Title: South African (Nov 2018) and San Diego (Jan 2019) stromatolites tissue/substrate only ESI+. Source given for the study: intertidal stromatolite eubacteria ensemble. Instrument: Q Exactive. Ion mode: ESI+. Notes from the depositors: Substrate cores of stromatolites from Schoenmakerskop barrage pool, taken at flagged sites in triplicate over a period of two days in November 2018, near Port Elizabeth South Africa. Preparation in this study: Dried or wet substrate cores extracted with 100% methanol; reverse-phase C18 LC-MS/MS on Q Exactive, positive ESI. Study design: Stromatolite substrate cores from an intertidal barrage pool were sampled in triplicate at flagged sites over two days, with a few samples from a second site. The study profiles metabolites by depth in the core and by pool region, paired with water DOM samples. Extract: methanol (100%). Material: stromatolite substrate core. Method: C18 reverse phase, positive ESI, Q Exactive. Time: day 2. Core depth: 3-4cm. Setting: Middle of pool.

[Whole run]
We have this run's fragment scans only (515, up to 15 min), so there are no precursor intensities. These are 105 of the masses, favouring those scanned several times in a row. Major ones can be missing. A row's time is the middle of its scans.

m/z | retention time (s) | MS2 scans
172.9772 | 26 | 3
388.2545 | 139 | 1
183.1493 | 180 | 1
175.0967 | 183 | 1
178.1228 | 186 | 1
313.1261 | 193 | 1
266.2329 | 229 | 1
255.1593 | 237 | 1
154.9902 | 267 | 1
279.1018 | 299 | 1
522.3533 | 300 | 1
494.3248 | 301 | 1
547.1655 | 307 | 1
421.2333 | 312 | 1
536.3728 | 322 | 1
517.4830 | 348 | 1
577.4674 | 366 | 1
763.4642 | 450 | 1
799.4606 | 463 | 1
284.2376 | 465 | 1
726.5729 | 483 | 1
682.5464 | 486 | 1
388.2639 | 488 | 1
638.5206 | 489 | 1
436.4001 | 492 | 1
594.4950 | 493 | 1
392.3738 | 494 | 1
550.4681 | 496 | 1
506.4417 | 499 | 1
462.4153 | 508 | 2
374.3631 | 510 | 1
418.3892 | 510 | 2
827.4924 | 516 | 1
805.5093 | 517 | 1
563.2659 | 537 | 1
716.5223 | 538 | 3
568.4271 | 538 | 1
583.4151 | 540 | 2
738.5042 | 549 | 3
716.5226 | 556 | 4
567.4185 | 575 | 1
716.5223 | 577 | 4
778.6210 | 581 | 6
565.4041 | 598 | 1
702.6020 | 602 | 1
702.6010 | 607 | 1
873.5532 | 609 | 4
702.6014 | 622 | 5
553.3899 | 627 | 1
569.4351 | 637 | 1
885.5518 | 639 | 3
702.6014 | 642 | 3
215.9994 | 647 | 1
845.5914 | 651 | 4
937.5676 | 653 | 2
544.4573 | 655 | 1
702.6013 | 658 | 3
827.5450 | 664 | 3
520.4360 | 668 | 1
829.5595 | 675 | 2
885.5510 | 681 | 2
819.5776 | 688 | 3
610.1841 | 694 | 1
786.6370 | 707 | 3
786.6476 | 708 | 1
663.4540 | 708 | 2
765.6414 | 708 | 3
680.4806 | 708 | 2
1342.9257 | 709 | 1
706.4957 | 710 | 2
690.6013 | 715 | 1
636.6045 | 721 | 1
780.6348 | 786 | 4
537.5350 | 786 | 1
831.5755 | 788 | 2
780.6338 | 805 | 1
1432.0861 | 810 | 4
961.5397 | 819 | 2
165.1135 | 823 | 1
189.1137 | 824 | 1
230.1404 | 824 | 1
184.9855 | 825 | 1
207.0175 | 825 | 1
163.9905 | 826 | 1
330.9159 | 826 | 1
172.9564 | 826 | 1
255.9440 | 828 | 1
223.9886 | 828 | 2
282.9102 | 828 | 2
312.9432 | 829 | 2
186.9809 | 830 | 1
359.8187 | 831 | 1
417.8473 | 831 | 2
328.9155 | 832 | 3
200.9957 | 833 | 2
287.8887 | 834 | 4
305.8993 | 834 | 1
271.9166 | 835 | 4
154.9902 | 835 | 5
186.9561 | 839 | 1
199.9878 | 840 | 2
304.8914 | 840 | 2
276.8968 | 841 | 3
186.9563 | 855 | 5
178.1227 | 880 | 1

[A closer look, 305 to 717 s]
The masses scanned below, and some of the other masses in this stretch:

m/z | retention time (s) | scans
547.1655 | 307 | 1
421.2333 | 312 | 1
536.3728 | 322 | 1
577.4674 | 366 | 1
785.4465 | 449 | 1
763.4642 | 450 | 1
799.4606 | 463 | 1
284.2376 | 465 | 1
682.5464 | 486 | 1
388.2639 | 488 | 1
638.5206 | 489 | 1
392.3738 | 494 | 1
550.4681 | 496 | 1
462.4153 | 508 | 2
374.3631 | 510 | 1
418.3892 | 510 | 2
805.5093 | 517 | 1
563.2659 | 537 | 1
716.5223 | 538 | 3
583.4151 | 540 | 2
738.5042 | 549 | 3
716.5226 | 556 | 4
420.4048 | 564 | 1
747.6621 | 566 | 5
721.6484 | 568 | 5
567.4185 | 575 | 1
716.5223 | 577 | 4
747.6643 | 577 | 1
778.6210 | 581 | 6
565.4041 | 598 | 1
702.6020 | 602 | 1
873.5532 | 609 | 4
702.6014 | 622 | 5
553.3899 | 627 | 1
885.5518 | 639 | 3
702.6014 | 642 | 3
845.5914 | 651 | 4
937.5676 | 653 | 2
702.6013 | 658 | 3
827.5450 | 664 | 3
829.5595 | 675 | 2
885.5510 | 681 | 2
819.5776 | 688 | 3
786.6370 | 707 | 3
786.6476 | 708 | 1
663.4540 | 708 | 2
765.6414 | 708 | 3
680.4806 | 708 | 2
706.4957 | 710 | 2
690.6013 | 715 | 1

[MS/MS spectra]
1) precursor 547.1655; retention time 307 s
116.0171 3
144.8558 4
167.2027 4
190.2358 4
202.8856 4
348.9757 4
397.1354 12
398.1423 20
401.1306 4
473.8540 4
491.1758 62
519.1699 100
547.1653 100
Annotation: Candidate ion formulas, none certain: C23H31O15+, score 0.85. Top candidate: [M+H]+ of C23H30O15. If C23H31O15+: assigned product ions: 519.1699 C22H31O14+, 491.1758 C21H31O13+, 401.1306 C14H25O13+, 397.1354 C15H25O12+. Losses from the precursor: CO to 519.1699.

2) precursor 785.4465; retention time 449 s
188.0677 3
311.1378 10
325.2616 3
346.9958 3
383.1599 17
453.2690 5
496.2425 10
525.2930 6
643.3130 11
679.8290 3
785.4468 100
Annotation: Ion C43H62N4NaO8+, likely [M+Na]+ of C43H62N4O8; structure open. Another ion of the same compound would help confirm this. Confidence 0.78.
Peak formulas, by exact mass: 188.0677 = C9H11NNaO2+; 325.2616 = C20H34N2Na+; 643.3130 = C34H44N4NaO7+; 785.4468 = C43H62N4NaO8+ (precursor)

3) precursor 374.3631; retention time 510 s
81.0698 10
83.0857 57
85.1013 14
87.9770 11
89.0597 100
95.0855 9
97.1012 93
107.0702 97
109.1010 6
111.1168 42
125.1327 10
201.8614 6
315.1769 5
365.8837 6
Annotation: Tentatively 2-[2-[(Z)-octadec-9-enoxy]ethoxy]ethanol, CCCCCCCCC=CCCCCCCCCOCCOCCO or a related isomer (C22H44O3, [M+NH4]+). Confidence 0.63.
Peak formulas, by exact mass: 81.0698 = C6H9+; 83.0857 = C6H11+; 85.1013 = C6H13+; 95.0855 = C7H11+; 97.1012 = C7H13+; 107.0702 = C4H11O3+; 109.1010 = C8H13+; 111.1168 = C8H15+; 125.1327 = C9H17+

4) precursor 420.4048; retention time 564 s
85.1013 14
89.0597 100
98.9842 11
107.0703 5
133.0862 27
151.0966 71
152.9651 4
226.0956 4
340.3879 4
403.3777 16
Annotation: Tentatively 2-[2-(2-octadecoxyethoxy)ethoxy]ethanol, CCCCCCCCCCCCCCCCCCOCCOCCOCCO or a related isomer (C24H50O4, [M+NH4]+). Confidence 0.65.
Peak formulas, by exact mass: 85.1013 = C6H13+; 107.0703 = C4H11O3+; 151.0966 = C6H15O4+; 403.3777 = C24H51O4+ (loss of NH3)

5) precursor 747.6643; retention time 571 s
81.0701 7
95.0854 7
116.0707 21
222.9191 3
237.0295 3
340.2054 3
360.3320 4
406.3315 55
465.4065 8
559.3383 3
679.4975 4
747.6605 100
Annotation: Candidate ion formulas, none certain: C46H87N2O5+, score 0.09. Fragments with one fitting formula: 116.0707 C5H10NO2+, 95.0854 C7H11+, 81.0701 C6H9+.

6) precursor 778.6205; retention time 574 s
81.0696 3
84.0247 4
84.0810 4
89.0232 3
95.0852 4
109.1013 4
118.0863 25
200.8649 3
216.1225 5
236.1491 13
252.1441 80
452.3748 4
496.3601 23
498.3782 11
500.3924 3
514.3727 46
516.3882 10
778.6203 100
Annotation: Fragments with one fitting formula: 118.0863 C5H12NO2+, 95.0852 C7H11+.

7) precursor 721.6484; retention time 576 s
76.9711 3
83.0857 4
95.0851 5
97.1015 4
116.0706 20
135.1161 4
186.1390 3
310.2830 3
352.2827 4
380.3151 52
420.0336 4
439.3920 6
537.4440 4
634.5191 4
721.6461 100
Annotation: Fragments with one fitting formula: 135.1161 C10H15+, 116.0706 C5H10NO2+, 97.1015 C7H13+, 95.0851 C7H11+, 83.0857 C6H11+.

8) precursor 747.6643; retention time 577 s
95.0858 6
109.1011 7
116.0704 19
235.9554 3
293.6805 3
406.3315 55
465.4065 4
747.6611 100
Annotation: Fragments with one fitting formula: 116.0704 C5H10NO2+, 109.1011 C8H13+, 95.0858 C7H11+.

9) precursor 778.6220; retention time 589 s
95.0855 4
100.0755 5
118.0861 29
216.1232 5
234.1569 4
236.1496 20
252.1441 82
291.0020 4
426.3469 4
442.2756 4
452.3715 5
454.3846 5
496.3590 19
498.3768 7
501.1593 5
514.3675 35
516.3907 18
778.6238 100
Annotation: Fragments with one fitting formula: 118.0861 C5H12NO2+, 95.0855 C7H11+.

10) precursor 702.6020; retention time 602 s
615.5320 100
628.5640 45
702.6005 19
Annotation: Candidate ion formulas, none certain: C44H80NO5+, score 0.66. If C44H80NO5+: assigned product ions: 628.5640 C41H74NO3+, 615.5320 C40H71O4+.

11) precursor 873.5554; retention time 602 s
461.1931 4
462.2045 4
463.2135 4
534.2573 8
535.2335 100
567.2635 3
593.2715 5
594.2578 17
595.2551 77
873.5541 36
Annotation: Ion C54H73N4O6+, likely [M+H]+ of C54H72N4O6; structure open. Confidence 0.81.
Peak formulas, by exact mass: 534.2573 = C30H36N3O6+; 535.2335 = C32H31N4O4+; 594.2578 = C35H36N3O6+; 595.2551 = C34H35N4O6+; 873.5541 = C54H73N4O6+ (precursor)

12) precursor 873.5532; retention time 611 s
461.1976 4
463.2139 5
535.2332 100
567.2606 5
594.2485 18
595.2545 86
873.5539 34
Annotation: Ion C54H73N4O6+, likely [M+H]+ of C54H72N4O6; structure open. Confidence 0.83.
Peak formulas, by exact mass: 463.2139 = C29H27N4O2+; 535.2332 = C32H31N4O4+; 567.2606 = C33H35N4O5+; 594.2485 = C34H34N4O6+•; 595.2545 = C34H35N4O6+; 873.5539 = C54H73N4O6+ (precursor)

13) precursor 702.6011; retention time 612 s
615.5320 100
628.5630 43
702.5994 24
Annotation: Candidate ion formulas, none certain: C42H81NNaO5+, score 0.09.

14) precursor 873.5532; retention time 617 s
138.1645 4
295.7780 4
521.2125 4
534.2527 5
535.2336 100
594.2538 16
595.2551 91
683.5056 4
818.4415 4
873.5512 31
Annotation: Ion C54H73N4O6+, likely [M+H]+ of C54H72N4O6; structure open. Confidence 0.82.
Peak formulas, by exact mass: 535.2336 = C32H31N4O4+; 595.2551 = C34H35N4O6+; 873.5512 = C54H73N4O6+ (precursor)

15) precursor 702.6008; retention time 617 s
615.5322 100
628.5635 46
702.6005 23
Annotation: Candidate ion formulas, none certain: C44H80NO5+, score 0.38.

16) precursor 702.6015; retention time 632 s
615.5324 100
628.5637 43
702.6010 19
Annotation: Candidate ion formulas, none certain: C44H80NO5+, score 0.40; C42H81NNaO5+, score 0.09.

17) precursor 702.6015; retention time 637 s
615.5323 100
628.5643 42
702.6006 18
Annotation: Candidate ion formulas, none certain: C44H80NO5+, score 0.37.

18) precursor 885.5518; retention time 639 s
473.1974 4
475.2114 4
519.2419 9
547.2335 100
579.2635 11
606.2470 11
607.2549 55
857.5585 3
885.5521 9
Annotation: Tentatively Pheophytin-b, C=Cc1c(C)c2cc3nc(c4c5[nH]c(cc6nc(cc1[nH]2)C(C=O)=C6CC)c(C)c5C(=O)C4C(=O)OC)C(CCC(=O)OCC=C(C)CCCC(C)CCCC(C)CCCC(C)C)C3C or a related isomer (C55H72N4O6, [M+H]+). Confidence 0.66. Class: Tetrapyrroles and derivatives.
Peak formulas, by exact mass: 547.2335 = C33H31N4O4+; 579.2635 = C36H37NO6+•; 606.2470 = C35H34N4O6+•; 607.2549 = C35H35N4O6+; 885.5521 = C55H73N4O6+ (precursor)

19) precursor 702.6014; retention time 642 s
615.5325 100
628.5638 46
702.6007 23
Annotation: Candidate ion formulas, none certain: C44H80NO5+, score 0.50. Top candidate: [M+NH4]+ of C44H76O5. If C44H80NO5+: peaks explained: 628.5638 C41H74NO3+, 615.5325 C40H71O4+.

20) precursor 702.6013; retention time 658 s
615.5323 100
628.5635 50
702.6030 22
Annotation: Candidate ion formulas, none certain: C44H80NO5+, score 0.51. Top candidate: [M+NH4]+ of C44H76O5. If C44H80NO5+: fragment formulas: 628.5635 C41H74NO3+, 615.5323 C40H71O4+.

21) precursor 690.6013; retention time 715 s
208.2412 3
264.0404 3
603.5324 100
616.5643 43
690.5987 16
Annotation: Likely inorganic or metal-containing ion. Confidence 0.65.

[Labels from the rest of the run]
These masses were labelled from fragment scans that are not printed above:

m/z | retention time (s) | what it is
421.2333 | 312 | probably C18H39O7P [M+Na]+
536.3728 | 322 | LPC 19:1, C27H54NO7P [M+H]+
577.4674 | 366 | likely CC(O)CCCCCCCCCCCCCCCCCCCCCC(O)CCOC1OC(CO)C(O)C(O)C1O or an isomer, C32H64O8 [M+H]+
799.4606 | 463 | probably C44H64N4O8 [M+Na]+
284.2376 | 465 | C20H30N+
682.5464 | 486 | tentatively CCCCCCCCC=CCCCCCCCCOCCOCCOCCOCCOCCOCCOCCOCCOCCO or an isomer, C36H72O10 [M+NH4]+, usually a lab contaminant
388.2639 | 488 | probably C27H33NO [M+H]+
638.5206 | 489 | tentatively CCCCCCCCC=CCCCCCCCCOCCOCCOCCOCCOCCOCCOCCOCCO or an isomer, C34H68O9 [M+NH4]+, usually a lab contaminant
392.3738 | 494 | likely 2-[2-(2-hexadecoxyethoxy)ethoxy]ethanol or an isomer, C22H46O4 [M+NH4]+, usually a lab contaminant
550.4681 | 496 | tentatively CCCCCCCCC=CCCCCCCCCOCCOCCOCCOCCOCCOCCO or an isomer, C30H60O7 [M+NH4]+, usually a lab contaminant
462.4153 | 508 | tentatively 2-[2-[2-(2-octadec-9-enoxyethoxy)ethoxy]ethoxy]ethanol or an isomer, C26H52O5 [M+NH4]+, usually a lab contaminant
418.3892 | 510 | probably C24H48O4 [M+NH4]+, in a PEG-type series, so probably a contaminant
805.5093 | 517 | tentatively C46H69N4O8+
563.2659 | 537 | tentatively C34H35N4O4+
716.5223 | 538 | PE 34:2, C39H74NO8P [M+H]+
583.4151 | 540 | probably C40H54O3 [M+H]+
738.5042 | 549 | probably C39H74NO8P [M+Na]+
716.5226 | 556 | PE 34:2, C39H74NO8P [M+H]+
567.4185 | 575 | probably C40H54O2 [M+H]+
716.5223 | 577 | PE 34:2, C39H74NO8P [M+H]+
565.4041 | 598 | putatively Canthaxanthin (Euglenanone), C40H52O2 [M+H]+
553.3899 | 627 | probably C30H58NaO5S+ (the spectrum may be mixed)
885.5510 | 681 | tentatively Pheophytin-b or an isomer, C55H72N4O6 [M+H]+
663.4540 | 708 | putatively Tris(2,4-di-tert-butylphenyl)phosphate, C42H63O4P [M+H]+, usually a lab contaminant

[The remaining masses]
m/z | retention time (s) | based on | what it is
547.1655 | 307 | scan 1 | not assigned
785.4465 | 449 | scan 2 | probably C43H62N4O8 [M+Na]+
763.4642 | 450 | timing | probably [M+H]+ of the molecule that gives 785.4465 (C43H62N4O8)
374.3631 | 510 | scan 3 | tentatively 2-[2-[(Z)-octadec-9-enoxy]ethoxy]ethanol or an isomer, C22H44O3 [M+NH4]+, though it lies in a PEG-type series
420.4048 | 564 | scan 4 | tentatively 2-[2-(2-octadecoxyethoxy)ethoxy]ethanol or an isomer, C24H50O4 [M+NH4]+, usually a lab contaminant
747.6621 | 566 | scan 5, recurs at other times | not assigned (perhaps background, or a peak's tail)
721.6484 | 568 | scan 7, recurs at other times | not assigned (perhaps background, or a peak's tail)
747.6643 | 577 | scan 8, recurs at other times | not assigned (perhaps background, or a peak's tail)
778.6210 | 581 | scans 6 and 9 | not assigned
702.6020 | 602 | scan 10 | not assigned
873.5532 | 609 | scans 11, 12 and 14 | probably C54H72N4O6 [M+H]+
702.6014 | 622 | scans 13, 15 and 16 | not assigned
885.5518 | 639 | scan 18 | tentatively Pheophytin-b or an isomer, C55H72N4O6 [M+H]+
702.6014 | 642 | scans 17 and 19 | not assigned
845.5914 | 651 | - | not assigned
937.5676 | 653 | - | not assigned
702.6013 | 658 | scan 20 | not assigned
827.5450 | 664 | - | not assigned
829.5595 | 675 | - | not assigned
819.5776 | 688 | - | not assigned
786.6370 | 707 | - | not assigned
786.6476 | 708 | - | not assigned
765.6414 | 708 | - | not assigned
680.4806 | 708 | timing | probably [M+NH4]+ of the molecule that gives 663.4540 (putatively Tris(2,4-di-tert-butylphenyl)phosphate), usually a lab contaminant
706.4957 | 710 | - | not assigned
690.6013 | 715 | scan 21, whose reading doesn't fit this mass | not assigned

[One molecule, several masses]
- At 449 s, 2 masses probably come from one molecule, C43H62N4O8: 785.4465 [M+Na]+ and 763.4642 [M+H]+.
- At 708 s, 2 masses probably come from one molecule, putatively Tris(2,4-di-tert-butylphenyl)phosphate (C42H63O4P), usually a lab contaminant: 663.4540 [M+H]+ and 680.4806 [M+NH4]+.